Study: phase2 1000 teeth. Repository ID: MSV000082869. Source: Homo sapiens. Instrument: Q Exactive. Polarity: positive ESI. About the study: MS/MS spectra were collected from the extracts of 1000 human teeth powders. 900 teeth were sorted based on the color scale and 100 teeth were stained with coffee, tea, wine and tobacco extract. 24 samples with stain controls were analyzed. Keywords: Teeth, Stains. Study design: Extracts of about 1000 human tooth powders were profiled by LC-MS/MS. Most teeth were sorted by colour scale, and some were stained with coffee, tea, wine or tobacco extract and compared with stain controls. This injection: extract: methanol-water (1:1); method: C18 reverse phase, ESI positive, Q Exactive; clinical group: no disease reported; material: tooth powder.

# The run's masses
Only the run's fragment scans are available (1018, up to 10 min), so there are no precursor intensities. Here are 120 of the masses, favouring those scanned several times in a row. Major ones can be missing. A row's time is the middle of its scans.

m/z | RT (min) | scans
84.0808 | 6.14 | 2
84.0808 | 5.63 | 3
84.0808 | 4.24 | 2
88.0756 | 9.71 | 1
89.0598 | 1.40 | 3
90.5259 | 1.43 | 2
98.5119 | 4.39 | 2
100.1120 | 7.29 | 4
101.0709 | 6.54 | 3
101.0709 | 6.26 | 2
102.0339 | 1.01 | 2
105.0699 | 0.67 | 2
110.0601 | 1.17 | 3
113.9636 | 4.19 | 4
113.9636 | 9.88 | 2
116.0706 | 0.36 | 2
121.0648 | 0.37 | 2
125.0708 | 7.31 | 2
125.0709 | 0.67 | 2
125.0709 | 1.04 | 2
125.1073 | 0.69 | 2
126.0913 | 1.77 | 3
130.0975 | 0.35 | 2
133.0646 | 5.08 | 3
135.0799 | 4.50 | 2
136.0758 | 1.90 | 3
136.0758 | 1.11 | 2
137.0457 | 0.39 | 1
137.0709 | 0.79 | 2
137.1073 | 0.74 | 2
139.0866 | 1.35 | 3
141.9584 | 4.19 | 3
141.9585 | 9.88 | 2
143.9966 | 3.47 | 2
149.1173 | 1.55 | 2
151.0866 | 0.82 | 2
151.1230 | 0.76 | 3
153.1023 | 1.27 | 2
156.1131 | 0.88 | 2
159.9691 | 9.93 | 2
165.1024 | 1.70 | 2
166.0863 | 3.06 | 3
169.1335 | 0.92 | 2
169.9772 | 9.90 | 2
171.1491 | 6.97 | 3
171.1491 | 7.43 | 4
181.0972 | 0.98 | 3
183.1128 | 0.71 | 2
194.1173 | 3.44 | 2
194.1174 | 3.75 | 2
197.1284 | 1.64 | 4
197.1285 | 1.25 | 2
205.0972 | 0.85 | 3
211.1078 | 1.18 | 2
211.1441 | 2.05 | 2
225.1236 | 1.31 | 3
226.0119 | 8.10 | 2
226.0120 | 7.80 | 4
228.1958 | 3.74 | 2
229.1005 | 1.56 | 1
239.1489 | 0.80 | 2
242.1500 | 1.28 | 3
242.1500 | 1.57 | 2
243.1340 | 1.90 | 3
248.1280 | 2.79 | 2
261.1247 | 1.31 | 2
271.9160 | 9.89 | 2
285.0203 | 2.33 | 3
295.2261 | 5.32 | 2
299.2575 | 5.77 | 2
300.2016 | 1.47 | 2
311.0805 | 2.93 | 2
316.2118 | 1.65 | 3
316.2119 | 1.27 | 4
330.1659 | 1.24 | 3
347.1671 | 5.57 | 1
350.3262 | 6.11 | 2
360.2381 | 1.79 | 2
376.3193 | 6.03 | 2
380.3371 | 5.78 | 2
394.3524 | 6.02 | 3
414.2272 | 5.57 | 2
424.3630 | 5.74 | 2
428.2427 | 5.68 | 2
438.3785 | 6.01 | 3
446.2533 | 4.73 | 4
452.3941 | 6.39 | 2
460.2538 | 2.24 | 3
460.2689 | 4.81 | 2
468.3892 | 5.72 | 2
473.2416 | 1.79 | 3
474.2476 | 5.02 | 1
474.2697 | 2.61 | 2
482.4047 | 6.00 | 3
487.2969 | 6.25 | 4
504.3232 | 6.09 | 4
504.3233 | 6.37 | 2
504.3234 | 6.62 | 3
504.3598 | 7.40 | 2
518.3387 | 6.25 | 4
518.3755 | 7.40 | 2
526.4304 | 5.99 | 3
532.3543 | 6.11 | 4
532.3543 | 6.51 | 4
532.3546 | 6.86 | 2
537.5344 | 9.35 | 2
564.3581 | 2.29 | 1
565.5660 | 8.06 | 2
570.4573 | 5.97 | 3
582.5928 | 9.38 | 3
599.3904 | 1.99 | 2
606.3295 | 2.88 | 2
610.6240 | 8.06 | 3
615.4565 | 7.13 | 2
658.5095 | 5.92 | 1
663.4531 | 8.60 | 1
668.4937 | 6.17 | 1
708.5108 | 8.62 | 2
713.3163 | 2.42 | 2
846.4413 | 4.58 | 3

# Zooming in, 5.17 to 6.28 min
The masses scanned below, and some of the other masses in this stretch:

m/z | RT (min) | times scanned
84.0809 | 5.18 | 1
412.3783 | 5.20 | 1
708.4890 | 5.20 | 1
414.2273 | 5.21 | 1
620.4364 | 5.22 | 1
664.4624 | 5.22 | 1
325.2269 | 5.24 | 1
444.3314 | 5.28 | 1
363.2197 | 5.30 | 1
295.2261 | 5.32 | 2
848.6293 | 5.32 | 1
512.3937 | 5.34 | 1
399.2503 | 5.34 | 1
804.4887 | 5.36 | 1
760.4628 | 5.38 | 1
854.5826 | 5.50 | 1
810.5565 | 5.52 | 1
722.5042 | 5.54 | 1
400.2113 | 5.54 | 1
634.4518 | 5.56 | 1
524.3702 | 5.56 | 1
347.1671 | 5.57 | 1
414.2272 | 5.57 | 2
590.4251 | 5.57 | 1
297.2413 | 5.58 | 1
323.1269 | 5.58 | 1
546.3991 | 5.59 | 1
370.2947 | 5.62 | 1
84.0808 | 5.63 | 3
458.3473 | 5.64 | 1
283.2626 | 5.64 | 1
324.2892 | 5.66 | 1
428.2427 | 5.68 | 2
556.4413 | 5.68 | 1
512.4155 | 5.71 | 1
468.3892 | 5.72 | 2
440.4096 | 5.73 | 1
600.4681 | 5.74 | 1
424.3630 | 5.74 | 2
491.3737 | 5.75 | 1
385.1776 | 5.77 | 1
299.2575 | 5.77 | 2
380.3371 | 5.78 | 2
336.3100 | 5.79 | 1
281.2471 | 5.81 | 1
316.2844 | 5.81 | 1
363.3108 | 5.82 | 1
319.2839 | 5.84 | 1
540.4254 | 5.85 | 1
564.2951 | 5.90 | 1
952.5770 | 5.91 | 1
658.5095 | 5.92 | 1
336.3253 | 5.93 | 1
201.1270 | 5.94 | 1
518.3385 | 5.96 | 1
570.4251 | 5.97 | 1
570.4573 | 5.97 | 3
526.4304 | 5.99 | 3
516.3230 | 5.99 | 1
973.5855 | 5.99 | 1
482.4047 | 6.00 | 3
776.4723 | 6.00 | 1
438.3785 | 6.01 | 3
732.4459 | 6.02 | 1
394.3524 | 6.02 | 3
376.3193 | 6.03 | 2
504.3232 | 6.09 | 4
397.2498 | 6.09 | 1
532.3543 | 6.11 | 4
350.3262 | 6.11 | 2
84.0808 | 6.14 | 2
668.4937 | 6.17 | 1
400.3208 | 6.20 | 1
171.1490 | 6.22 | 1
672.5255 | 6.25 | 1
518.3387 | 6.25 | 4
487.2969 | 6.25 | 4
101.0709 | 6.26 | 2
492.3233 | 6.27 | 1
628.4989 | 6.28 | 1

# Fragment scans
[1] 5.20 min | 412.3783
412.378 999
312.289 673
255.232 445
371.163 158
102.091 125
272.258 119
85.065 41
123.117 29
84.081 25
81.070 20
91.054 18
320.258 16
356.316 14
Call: C25H50NO3+; most likely C25H49NO3 as [M+H]+. No structure assigned. Estimated probability 0.90. Likely class: Fatty Acyls.
Annotated peaks:
85.065 C5H9O+
102.091 C5H12NO+
123.117 C9H15+
255.232 C16H31O2+
272.258 C16H34NO2+
312.289 C19H38NO2+
412.378 C25H50NO3+ precursor
Possible structures for C25H49NO3 [M+H]+ (probability):
0.18 CCCCCCCCCCCCCC(=O)OCCN1C(C)(C)CC(O)CC1(C)C (in silico)
0.82 none of these

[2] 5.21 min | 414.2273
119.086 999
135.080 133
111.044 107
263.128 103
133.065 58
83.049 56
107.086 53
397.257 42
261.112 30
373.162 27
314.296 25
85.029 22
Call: C24H32NO5+; most likely C24H28O5 as [M+NH4]+. No structure assigned. Estimated probability 0.96.
Annotated peaks:
83.049 C5H7O+
107.086 C8H11+
111.044 C6H7O2+
119.086 C9H11+
133.065 C9H9O+
135.080 C9H11O+
263.128 C15H19O4+

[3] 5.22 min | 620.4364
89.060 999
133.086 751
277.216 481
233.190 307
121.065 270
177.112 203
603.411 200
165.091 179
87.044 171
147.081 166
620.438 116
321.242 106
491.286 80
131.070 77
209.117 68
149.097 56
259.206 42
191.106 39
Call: Level 3: related to the [M+NH4]+ ion of Nonoxynol-9, CCCCCCCCCc1ccc(OCCOCCOCCOCCOCCOCCOCCOCCOCCO)cc1, with -CH2 (-14.0157 Da). (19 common, 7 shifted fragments) That gives C32H58O10 ([M+NH4]+). Most simply one CH2 fewer (demethylated form or lower homolog), position undetermined. The scaffold is a hypothesis.
Annotated peaks:
87.044 C4H7O2+
89.060 C4H9O2+
121.065 C8H9O+
131.070 C6H11O3+
133.086 C6H13O3+
147.081 C10H11O+
149.097 C10H13O+
165.091 C10H13O2+
177.112 C8H17O4+
191.106 C12H15O2+
209.117 C12H17O3+
233.190 C16H25O+
259.206 C18H27O+
277.216 C18H29O2+
321.242 C20H33O3+
491.286 C24H43O10+
603.411 C32H59O10+
620.438 C32H62NO10+ precursor

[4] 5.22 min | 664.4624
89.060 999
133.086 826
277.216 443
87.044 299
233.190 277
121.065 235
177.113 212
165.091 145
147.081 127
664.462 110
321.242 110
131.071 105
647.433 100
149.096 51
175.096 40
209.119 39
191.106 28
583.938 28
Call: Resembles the [M+NH4]+ spectrum of Nonoxynol-9 (CCCCCCCCCc1ccc(OCCOCCOCCOCCOCCOCCOCCOCCOCCO)cc1, m/z 634.4525); the precursor differs by +CH2O. 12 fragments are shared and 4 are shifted. Formula C34H62O11, [M+NH4]+. Treat the relationship as a lead only.
Annotated peaks:
87.044 C4H7O2+
89.060 C4H9O2+
121.065 C8H9O+
131.071 C6H11O3+
133.086 C6H13O3+
147.081 C10H11O+
149.096 C10H13O+
165.091 C10H13O2+
175.096 C8H15O4+
177.113 C8H17O4+
191.106 C12H15O2+
277.216 C18H29O2+
321.242 C20H33O3+
664.462 C34H66NO11+ precursor

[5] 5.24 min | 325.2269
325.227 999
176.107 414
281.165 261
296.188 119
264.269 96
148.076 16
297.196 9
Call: Ion formula C21H29N2O+; adduct and structure open. Estimated probability 1.00. Likely class: Benzene and substituted derivatives.
Annotated peaks:
176.107 C11H14NO+
281.165 C18H21N2O+
296.188 C19H24N2O+•
325.227 C21H29N2O+ precursor

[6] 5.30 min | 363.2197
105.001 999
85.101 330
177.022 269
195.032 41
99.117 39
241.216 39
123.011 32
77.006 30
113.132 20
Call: C18H35O5S+; most likely C18H34O5S as [M+H]+. No structure assigned. Estimated probability 0.98.
Annotated peaks:
85.101 C6H13+
105.001 C3H5O2S+
177.022 C6H9O4S+
195.032 C6H11O5S+
Possible structures for C18H34O5S [M+H]+ (probability):
0.12 CCCCCCCCCCCCOC(=O)CCS(=O)CCC(=O)O (in silico)
0.88 none of these

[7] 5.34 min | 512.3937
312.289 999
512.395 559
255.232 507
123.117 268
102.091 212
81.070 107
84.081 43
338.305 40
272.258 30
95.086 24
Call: Tentative composition C29H54NO6+. Estimated probability 0.77.
Annotated peaks:
81.070 C6H9+
84.081 C5H10N+
102.091 C5H12NO+
123.117 C9H15+
255.232 C16H31O2+
312.289 C19H38NO2+
338.305 C21H40NO2+
512.395 C29H54NO6+ precursor

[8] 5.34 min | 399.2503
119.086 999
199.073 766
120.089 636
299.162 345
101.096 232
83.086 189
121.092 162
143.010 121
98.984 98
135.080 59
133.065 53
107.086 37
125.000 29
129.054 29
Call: C18H39O7P, seen as [M+H]+; assigned to Tri(butoxyethyl)phosphate, CCCCOCCOP(=O)(OCCOCCCC)OCCOCCCC. Estimated probability 0.92.
Annotated peaks:
83.086 C6H11+
98.984 H4O4P+
101.096 C6H13O+
119.086 C9H11+
133.065 C9H9O+
135.080 C9H11O+
143.010 C2H8O5P+
199.073 C6H16O5P+
299.162 C12H28O6P+
Possible structures for C18H39O7P [M+H]+ (probability):
0.92 Tri(butoxyethyl)phosphate, CCCCOCCOP(=O)(OCCOCCCC)OCCOCCCC
0.08 none of these

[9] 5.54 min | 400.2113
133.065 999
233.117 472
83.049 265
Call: C23H30NO5+; most likely C23H26O5 as [M+NH4]+. No structure assigned. Estimated probability 0.95. Likely class: Benzene and substituted derivatives.
Annotated peaks:
83.049 C5H7O+
133.065 C9H9O+
233.117 C14H17O3+

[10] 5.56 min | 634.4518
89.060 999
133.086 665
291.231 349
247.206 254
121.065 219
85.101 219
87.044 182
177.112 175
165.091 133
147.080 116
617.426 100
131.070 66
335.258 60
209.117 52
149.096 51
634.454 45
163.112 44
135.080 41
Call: Neutral formula C33H60O10 ([M+NH4]+); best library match Nonoxynol-9, SMILES CCCCCCCCCc1ccc(OCCOCCOCCOCCOCCOCCOCCOCCOCCO)cc1.
Annotated peaks:
85.101 C6H13+
87.044 C4H7O2+
89.060 C4H9O2+
121.065 C8H9O+
131.070 C6H11O3+
133.086 C6H13O3+
135.080 C9H11O+
147.080 C10H11O+
149.096 C10H13O+
163.112 C11H15O+
165.091 C10H13O2+
177.112 C8H17O4+
209.117 C12H17O3+
247.206 C17H27O+
291.231 C19H31O2+
335.258 C21H35O3+
617.426 C33H61O10+
634.454 C33H64NO10+ precursor

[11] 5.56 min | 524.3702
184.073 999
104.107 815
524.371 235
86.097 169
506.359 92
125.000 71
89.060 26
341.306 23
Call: [M+H]+ of LPC 18:0, C26H54NO7P (rule-based lipid annotation).
Annotated peaks:
86.097 C5H12N+
104.107 C5H14NO+
125.000 C2H6O4P+
184.073 C5H15NO4P+
506.359 C26H53NO6P+
524.371 C26H55NO7P+ precursor

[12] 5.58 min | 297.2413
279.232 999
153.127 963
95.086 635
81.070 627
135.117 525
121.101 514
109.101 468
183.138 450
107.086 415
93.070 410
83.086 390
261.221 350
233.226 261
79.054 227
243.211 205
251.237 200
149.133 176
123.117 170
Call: Ion formula C18H33O3+; adduct and structure open. Estimated probability 1.00.
Annotated peaks:
79.054 C6H7+
81.070 C6H9+
83.086 C6H11+
93.070 C7H9+
95.086 C7H11+
107.086 C8H11+
109.101 C8H13+
121.101 C9H13+
123.117 C9H15+
135.117 C10H15+
149.133 C11H17+
153.127 C10H17O+
183.138 C11H19O2+
233.226 C17H29+
243.211 C18H27+
251.237 C17H31O+
261.221 C18H29O+
279.232 C18H31O2+

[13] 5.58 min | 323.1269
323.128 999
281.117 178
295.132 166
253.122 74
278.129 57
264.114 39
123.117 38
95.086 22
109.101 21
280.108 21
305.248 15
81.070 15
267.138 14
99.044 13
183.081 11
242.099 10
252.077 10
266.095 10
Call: Ion formula C20H19O4+; adduct and structure open. Estimated probability 0.93.
Annotated peaks:
81.070 C6H9+
95.086 C7H11+
99.044 C5H7O2+
109.101 C8H13+
183.081 C13H11O+
253.122 C17H17O2+
264.114 C18H16O2+•
267.138 C18H19O2+
278.129 C19H18O2+•
281.117 C18H17O3+
295.132 C19H19O3+
323.128 C20H19O4+ precursor

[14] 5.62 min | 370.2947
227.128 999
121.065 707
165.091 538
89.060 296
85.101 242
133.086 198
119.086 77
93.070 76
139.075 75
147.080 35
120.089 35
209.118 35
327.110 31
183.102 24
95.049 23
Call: C21H40NO4+; most likely C21H36O4 as [M+NH4]+. No structure assigned. Estimated probability 0.99. Likely class: Phenol ethers.
Annotated peaks:
85.101 C6H13+
93.070 C7H9+
119.086 C9H11+
121.065 C8H9O+
139.075 C8H11O2+
165.091 C10H13O2+
227.128 C12H19O4+
Possible structures for C21H36O4 [M+NH4]+ (probability):
0.29 CCCCCCC(C)(C)c1ccc(OCCOCCOCCO)cc1
0.71 none of these

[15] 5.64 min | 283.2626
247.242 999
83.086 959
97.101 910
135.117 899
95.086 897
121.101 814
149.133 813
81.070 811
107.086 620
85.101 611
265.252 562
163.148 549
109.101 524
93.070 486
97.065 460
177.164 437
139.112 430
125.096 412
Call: Ion formula C18H35O2+; adduct and structure open. Estimated probability 1.00.
Annotated peaks:
81.070 C6H9+
83.086 C6H11+
85.101 C6H13+
93.070 C7H9+
95.086 C7H11+
97.065 C6H9O+
97.101 C7H13+
107.086 C8H11+
109.101 C8H13+
121.101 C9H13+
125.096 C8H13O+
135.117 C10H15+
139.112 C9H15O+
149.133 C11H17+
247.242 C18H31+
265.252 C18H33O+

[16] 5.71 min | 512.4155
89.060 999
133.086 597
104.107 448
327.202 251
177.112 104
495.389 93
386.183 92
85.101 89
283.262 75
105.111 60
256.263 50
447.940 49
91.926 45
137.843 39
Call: Ion formula C26H58NO8+; adduct and structure open. Estimated probability 0.99. Likely class: Organooxygen compounds.
Annotated peaks:
85.101 C6H13+
89.060 C4H9O2+
133.086 C6H13O3+
177.112 C8H17O4+
256.263 C16H34NO+
327.202 C14H31O8+
495.389 C26H55O8+

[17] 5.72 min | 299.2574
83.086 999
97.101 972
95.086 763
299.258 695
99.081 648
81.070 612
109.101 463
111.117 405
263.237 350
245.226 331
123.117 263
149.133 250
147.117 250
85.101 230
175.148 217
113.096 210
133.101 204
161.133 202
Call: Ion formula C18H35O3+; adduct and structure open. Estimated probability 0.94.
Annotated peaks:
81.070 C6H9+
83.086 C6H11+
85.101 C6H13+
95.086 C7H11+
97.101 C7H13+
99.081 C6H11O+
109.101 C8H13+
111.117 C8H15+
113.096 C7H13O+
123.117 C9H15+
133.101 C10H13+
147.117 C11H15+
149.133 C11H17+
161.133 C12H17+
245.226 C18H29+
263.237 C18H31O+
299.258 C18H35O3+ precursor

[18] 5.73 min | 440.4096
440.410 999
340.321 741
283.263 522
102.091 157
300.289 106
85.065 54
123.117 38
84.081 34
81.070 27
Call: C27H54NO3+; most likely C27H53NO3 as [M+H]+. No structure assigned. Estimated probability 0.98.
Annotated peaks:
84.081 C5H10N+
85.065 C5H9O+
102.091 C5H12NO+
123.117 C9H15+
283.263 C18H35O2+
300.289 C18H38NO2+
340.321 C21H42NO2+
440.410 C27H54NO3+ precursor
Possible structures for C27H53NO3 [M+H]+ (probability):
0.20 CCCCCCCCCCCCCCCC(=O)OCCN1C(C)(C)CC(O)CC1(C)C (in silico)
0.80 none of these

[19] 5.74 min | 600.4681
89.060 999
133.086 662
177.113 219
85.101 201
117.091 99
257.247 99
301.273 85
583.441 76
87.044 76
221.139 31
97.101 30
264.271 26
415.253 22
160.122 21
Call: C30H66NO10+; most likely C30H62O10 as [M+NH4]+. No structure assigned. Estimated probability 0.97. Likely class: Organooxygen compounds.
Annotated peaks:
85.101 C6H13+
87.044 C4H7O2+
89.060 C4H9O2+
117.091 C6H13O2+
133.086 C6H13O3+
177.113 C8H17O4+
257.247 C16H33O2+
301.273 C18H37O3+
583.441 C30H63O10+
Possible structures for C30H62O10 [M+NH4]+ (probability):
0.51 CCCCCCCCCCOCC(C)OCC(C)OCCOCCOCCOCCOCCOCCOCCO
0.03 Polidocanol, CCCCCCCCCCCCOCCOCCOCCOCCOCCOCCOCCOCCOCCO
0.46 none of these

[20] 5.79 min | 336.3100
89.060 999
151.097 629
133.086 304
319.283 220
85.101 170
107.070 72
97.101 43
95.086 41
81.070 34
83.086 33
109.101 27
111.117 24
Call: [M+NH4]+ of C18H38O4; probably Triethylene Glycol Monododecyl Ether, CCCCCCCCCCCCOCCOCCOCCO or a near isomer. Estimated probability 0.72. Likely class: Organooxygen compounds.
Annotated peaks:
85.101 C6H13+
95.086 C7H11+
97.101 C7H13+
107.070 C4H11O3+
151.097 C6H15O4+
319.283 C18H39O4+

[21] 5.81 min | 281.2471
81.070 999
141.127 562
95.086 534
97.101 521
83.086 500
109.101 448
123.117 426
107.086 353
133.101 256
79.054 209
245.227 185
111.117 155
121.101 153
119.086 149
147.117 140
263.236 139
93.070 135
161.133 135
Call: Ion formula C18H33O2+; adduct and structure open. Estimated probability 1.00.
Annotated peaks:
79.054 C6H7+
81.070 C6H9+
83.086 C6H11+
93.070 C7H9+
95.086 C7H11+
97.101 C7H13+
107.086 C8H11+
109.101 C8H13+
111.117 C8H15+
119.086 C9H11+
121.101 C9H13+
123.117 C9H15+
133.101 C10H13+
141.127 C9H17O+
147.117 C11H15+
245.227 C18H29+
263.236 C18H31O+

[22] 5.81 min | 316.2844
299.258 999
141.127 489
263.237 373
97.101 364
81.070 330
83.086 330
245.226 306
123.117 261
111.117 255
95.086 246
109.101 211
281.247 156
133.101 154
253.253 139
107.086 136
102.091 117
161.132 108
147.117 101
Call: Ion formula C18H38NO3+; adduct and structure open. Estimated probability 1.00. Likely class: Fatty Acyls.
Annotated peaks:
81.070 C6H9+
83.086 C6H11+
95.086 C7H11+
97.101 C7H13+
107.086 C8H11+
109.101 C8H13+
111.117 C8H15+
123.117 C9H15+
133.101 C10H13+
141.127 C9H17O+
147.117 C11H15+
161.132 C12H17+
245.226 C18H29+
253.253 C17H33O+
263.237 C18H31O+
281.247 C18H33O2+
299.258 C18H35O3+

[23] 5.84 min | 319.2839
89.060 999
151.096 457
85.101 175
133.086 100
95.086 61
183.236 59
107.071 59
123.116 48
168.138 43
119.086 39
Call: Comes out with scan 20, and the two masses fit one molecule, C18H38O4, as [M+NH4]+ there and [M+H]+ here. Formula C18H38O4, ion [M+H]+. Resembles Triethylene Glycol Monododecyl Ether (C(CCCCCCCCC)CCOCCOCCOCCO) but not peak for peak; possibly an isomer. Chain, branch and double-bond positions are not determined.
Annotated peaks:
85.101 C6H13+
107.071 C4H11O3+
151.096 C6H15O4+

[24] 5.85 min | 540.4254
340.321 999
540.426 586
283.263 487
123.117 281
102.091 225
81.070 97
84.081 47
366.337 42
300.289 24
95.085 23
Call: Ion formula C31H58NO6+; adduct and structure open. Estimated probability 0.99. Likely class: Fatty Acyls.
Annotated peaks:
81.070 C6H9+
84.081 C5H10N+
102.091 C5H12NO+
123.117 C9H15+
283.263 C18H35O2+
340.321 C21H42NO2+
366.337 C23H44NO2+
540.426 C31H58NO6+ precursor

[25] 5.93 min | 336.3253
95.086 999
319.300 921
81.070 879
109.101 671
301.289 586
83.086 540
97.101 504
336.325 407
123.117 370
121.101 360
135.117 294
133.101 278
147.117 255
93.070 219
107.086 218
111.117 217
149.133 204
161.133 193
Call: C22H42NO+; most likely C22H41NO as [M+H]+. No structure assigned. Estimated probability 0.95.
Annotated peaks:
81.070 C6H9+
83.086 C6H11+
93.070 C7H9+
95.086 C7H11+
97.101 C7H13+
107.086 C8H11+
109.101 C8H13+
111.117 C8H15+
121.101 C9H13+
123.117 C9H15+
133.101 C10H13+
135.117 C10H15+
147.117 C11H15+
149.133 C11H17+
161.133 C12H17+
301.289 C22H37+
319.300 C22H39O+
336.325 C22H42NO+ precursor

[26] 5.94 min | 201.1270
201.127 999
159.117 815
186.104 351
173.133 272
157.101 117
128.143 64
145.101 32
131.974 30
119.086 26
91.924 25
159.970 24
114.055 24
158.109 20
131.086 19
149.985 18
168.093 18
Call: Ion formula C14H17O+; adduct and structure open. Estimated probability 0.99.
Annotated peaks:
157.101 C12H13+
159.117 C12H15+
173.133 C13H17+
186.104 C13H14O+•
201.127 C14H17O+ precursor

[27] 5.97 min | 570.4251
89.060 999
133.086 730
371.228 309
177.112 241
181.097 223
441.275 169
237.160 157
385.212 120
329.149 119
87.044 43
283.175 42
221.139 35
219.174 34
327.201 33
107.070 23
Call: C34H52N2O4, seen as [M+NH4]+; assigned to Antioxidant 1024, CC(C)(C)c1cc(CCC(=O)NNC(=O)CCc2cc(C(C)(C)C)c(O)c(C(C)(C)C)c2)cc(C(C)(C)C)c1O. Estimated probability 0.92.
Annotated peaks:
87.044 C4H7O2+
181.097 C9H13N2O2+
237.160 C13H21N2O2+
329.149 C18H21N2O4+
385.212 C22H29N2O4+
441.275 C26H37N2O4+
Possible structures for C34H52N2O4 [M+NH4]+ (probability):
0.92 Antioxidant 1024, CC(C)(C)c1cc(CCC(=O)NNC(=O)CCc2cc(C(C)(C)C)c(O)c(C(C)(C)C)c2)cc(C(C)(C)C)c1O
0.08 none of these

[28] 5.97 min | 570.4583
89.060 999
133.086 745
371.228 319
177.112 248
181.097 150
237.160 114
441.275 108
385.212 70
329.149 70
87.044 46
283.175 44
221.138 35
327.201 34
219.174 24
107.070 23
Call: C29H64NO9+; most likely C29H60O9 as [M+NH4]+. No structure assigned. Estimated probability 0.94. Likely class: Organooxygen compounds.
Annotated peaks:
87.044 C4H7O2+
89.060 C4H9O2+
133.086 C6H13O3+
177.112 C8H17O4+
283.175 C12H27O7+
371.228 C16H35O9+
Possible structures for C29H60O9 [M+NH4]+ (probability):
0.26 CCCCCCCCCCCC(C)OCCOCCOCCOCCOCCOCCOCCOCCO
0.14 CCCCCCCCCCCCCOCCOCCOCCOCCOCCOCCOCCOCCO
0.04 CCCCCCCCCCC(CC)OCCOCCOCCOCCOCCOCCOCCOCCO (in silico)
0.03 CCCCCCC(CCCCCC)OCCOCCOCCOCCOCCOCCOCCOCCO (in silico)
0.53 none of these

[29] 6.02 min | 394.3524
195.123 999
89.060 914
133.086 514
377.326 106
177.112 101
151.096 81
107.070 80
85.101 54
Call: C21H48NO5+; most likely C21H44O5 as [M+NH4]+. No structure assigned. Estimated probability 0.98.
Annotated peaks:
85.101 C6H13+
107.070 C4H11O3+
151.096 C6H15O4+
195.123 C8H19O5+
377.326 C21H45O5+
Possible structures for C21H44O5 [M+NH4]+ (probability):
0.13 2-[2-[2-(2-tridecoxyethoxy)ethoxy]ethoxy]ethanol, CCCCCCCCCCCCCOCCOCCOCCOCCO
0.06 2-[2-[2-(2-tridecan-7-yloxyethoxy)ethoxy]ethoxy]ethanol, CCCCCCC(CCCCCC)OCCOCCOCCOCCO
0.04 CCCCCCCCCCCC(C)OCCOCCOCCOCCO (in silico)
0.77 none of these

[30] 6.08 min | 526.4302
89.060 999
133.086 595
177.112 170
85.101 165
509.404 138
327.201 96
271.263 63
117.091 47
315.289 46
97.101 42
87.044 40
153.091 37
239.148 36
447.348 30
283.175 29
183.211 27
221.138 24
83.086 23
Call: C27H60NO8+; most likely C27H56O8 as [M+NH4]+. No structure assigned. Estimated probability 0.96. Likely class: Organooxygen compounds.
Annotated peaks:
85.101 C6H13+
97.101 C7H13+
117.091 C6H13O2+
271.263 C17H35O2+
327.201 C14H31O8+
509.404 C27H57O8+
Possible structures for C27H56O8 [M+NH4]+ (probability):
0.19 CCCCCCCCCCCCCOCCOCCOCCOCCOCCOCCOCCO
0.10 CCCCCCCCCCCC(C)OCCOCCOCCOCCOCCOCCOCCO (in silico)
0.71 none of these

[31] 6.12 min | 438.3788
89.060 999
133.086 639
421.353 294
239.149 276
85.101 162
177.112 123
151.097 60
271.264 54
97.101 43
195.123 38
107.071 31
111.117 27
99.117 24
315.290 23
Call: C23H52NO6+; most likely C23H48O6 as [M+NH4]+. No structure assigned. Estimated probability 0.99.
Annotated peaks:
85.101 C6H13+
97.101 C7H13+
151.097 C6H15O4+
239.149 C10H23O6+
421.353 C23H49O6+

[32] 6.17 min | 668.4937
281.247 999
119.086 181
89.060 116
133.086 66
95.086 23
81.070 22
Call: C34H70NO11+; most likely C34H66O11 as [M+NH4]+. No structure assigned. Estimated probability 0.96.
Annotated peaks:
89.060 C4H9O2+
119.086 C9H11+
133.086 C6H13O3+
281.247 C18H33O2+

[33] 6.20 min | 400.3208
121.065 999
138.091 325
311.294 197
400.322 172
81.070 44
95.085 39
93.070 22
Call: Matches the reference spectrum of FA 18:2 amide of tyramine: C26H41NO2, ion [M+H]+. Compound class: N-acyl amide.
Annotated peaks:
81.070 C6H9+
93.070 C7H9+
95.085 C7H11+
121.065 C8H9O+
138.091 C8H12NO+
400.322 C26H42NO2+ precursor

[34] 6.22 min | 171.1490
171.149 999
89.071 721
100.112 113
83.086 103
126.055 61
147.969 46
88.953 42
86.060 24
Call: C9H19N2O+; most likely C9H18N2O as [M+H]+. No structure assigned. Estimated probability 0.96.
Annotated peaks:
83.086 C6H11+
89.071 C3H9N2O+
100.112 C6H14N+
171.149 C9H19N2O+ precursor
Possible structures for C9H18N2O [M+H]+ (probability):
0.23 1-Cyclohexyl-3-ethylurea, CCNC(=O)NC1CCCCC1
0.07 2-amino-N-cyclohexylpropanamide, CC(N)C(=O)NC1CCCCC1
0.70 none of these

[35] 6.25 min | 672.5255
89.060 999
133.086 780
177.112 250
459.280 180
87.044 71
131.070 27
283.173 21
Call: C34H74NO11+; most likely C34H70O11 as [M+NH4]+. No structure assigned. Estimated probability 0.93. Likely class: Organooxygen compounds.
Annotated peaks:
87.044 C4H7O2+
89.060 C4H9O2+
133.086 C6H13O3+
177.112 C8H17O4+
459.280 C20H43O11+
Possible structures for C34H70O11 [M+NH4]+ (probability):
0.28 CCCCCCCCCCCCCCOCCOCCOCCOCCOCCOCCOCCOCCOCCOCCO
0.05 CCCCCCCCCCCCC(C)OCCOCCOCCOCCOCCOCCOCCOCCOCCOCCO (in silico)
0.67 none of these

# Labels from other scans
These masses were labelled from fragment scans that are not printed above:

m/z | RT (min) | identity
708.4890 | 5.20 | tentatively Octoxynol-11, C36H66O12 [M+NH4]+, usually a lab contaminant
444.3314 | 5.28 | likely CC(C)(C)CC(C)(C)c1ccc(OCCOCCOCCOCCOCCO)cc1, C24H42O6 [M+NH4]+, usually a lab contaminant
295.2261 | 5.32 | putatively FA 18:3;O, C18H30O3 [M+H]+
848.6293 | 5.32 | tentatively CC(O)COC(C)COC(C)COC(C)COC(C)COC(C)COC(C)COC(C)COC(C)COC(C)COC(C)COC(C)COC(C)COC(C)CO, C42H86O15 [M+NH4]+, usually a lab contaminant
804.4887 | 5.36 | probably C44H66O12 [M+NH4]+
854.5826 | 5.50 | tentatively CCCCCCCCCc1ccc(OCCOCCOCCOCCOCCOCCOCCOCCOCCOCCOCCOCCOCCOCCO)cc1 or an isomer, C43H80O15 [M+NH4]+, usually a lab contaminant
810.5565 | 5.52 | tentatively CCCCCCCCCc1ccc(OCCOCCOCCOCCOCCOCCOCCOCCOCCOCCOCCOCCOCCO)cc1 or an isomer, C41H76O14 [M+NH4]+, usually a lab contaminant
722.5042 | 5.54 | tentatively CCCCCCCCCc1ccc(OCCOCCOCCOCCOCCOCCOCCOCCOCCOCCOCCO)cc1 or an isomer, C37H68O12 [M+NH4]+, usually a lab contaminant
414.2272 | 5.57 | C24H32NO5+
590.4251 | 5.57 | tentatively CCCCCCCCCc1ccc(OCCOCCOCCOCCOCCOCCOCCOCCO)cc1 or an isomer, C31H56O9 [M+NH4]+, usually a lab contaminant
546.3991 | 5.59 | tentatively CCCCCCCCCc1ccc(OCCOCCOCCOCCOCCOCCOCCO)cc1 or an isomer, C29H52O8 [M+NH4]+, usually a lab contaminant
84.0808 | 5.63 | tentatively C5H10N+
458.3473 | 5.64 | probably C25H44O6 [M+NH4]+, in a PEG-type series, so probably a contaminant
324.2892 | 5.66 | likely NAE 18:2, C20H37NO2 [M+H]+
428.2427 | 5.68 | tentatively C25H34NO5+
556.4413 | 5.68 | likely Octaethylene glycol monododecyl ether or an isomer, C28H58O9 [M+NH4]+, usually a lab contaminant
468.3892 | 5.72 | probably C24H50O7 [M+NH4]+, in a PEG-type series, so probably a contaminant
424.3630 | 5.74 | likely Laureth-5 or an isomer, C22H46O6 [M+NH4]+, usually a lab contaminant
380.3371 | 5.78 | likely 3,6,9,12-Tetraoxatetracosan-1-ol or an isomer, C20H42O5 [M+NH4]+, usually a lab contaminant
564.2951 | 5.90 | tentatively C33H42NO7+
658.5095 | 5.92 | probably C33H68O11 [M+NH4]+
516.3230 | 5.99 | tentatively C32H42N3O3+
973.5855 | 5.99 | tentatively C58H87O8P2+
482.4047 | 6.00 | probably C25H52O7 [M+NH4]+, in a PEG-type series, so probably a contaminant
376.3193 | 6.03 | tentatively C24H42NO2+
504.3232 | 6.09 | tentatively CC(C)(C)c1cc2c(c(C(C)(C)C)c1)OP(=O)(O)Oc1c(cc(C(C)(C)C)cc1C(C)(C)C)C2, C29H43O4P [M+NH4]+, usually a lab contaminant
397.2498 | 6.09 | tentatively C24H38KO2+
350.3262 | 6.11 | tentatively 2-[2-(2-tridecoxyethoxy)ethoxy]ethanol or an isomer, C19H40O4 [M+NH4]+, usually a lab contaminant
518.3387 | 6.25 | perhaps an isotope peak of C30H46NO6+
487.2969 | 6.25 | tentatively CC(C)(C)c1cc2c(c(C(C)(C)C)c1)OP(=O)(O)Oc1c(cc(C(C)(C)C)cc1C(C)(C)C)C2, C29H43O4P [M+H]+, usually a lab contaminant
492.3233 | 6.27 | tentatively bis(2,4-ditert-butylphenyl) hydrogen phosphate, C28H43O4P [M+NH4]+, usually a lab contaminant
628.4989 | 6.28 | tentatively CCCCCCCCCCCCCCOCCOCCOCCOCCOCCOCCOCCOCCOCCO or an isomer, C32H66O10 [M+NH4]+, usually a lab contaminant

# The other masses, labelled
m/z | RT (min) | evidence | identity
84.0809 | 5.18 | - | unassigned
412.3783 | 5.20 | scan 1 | probably C25H49NO3 [M+H]+
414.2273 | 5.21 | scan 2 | probably C24H28O5 [M+NH4]+
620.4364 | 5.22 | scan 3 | probably C32H58O10 [M+NH4]+
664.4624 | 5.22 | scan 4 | probably C34H62O11 [M+NH4]+
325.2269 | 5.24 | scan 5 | C21H29N2O+
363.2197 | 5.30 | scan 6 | probably C18H34O5S [M+H]+
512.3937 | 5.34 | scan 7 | tentatively C29H54NO6+
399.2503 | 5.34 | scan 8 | Tri(butoxyethyl)phosphate, C18H39O7P [M+H]+, usually a lab contaminant
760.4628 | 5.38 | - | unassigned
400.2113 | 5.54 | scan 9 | probably C23H26O5 [M+NH4]+
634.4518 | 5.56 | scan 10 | putatively Nonoxynol-9, C33H60O10 [M+NH4]+, usually a lab contaminant
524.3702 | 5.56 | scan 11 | LPC 18:0, C26H54NO7P [M+H]+
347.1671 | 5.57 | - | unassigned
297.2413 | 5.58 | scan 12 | C18H33O3+
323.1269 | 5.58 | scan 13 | C20H19O4+
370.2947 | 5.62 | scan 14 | probably C21H36O4 [M+NH4]+, in a PEG-type series, so probably a contaminant
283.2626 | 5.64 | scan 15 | C18H35O2+
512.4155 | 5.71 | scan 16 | C26H58NO8+, in a PEG-type series, so probably a contaminant
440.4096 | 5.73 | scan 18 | probably C27H53NO3 [M+H]+
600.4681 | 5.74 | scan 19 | probably C30H62O10 [M+NH4]+, in a PEG-type series, so probably a contaminant
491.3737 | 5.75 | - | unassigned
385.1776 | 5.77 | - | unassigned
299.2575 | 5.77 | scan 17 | C18H35O3+
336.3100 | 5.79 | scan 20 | likely Triethylene Glycol Monododecyl Ether or an isomer, C18H38O4 [M+NH4]+, usually a lab contaminant
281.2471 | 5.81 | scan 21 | C18H33O2+
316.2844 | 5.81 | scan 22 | C18H38NO3+
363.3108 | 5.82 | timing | probably [M+H]+ of the molecule that gives 380.3371 (likely 3,6,9,12-Tetraoxatetracosan-1-ol or an isomer), usually a lab contaminant
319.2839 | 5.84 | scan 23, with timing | probably [M+H]+ of the molecule that gives 336.3100 (likely Triethylene Glycol Monododecyl Ether or an isomer), usually a lab contaminant
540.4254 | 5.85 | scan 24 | C31H58NO6+
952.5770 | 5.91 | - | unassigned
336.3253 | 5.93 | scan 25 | probably C22H41NO [M+H]+
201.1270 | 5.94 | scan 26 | C14H17O+
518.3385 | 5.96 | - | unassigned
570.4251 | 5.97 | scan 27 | Antioxidant 1024, C34H52N2O4 [M+NH4]+, usually a lab contaminant
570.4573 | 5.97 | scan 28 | probably C29H60O9 [M+NH4]+, in a PEG-type series, so probably a contaminant
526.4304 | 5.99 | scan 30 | probably C27H56O8 [M+NH4]+, in a PEG-type series, so probably a contaminant
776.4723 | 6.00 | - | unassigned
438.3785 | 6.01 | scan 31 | probably C23H48O6 [M+NH4]+, in a PEG-type series, so probably a contaminant
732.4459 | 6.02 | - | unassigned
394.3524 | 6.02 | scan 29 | probably C21H44O5 [M+NH4]+, in a PEG-type series, so probably a contaminant
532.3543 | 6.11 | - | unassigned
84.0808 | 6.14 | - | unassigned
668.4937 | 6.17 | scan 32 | probably C34H66O11 [M+NH4]+
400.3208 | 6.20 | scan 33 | putatively FA 18:2 amide of tyramine, C26H41NO2 [M+H]+
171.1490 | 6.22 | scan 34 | probably C9H18N2O [M+H]+
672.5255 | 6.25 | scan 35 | probably C34H70O11 [M+NH4]+, in a PEG-type series, so probably a contaminant
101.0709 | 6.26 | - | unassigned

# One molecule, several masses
- At 5.78 min, 2 masses probably come from one molecule, likely 3,6,9,12-Tetraoxatetracosan-1-ol or an isomer (C20H42O5), usually a lab contaminant: 380.3371 [M+NH4]+ and 363.3108 [M+H]+.
- At 5.79 min, 2 masses probably come from one molecule, likely Triethylene Glycol Monododecyl Ether or an isomer (C18H38O4), usually a lab contaminant: 336.3100 [M+NH4]+ and 319.2839 [M+H]+.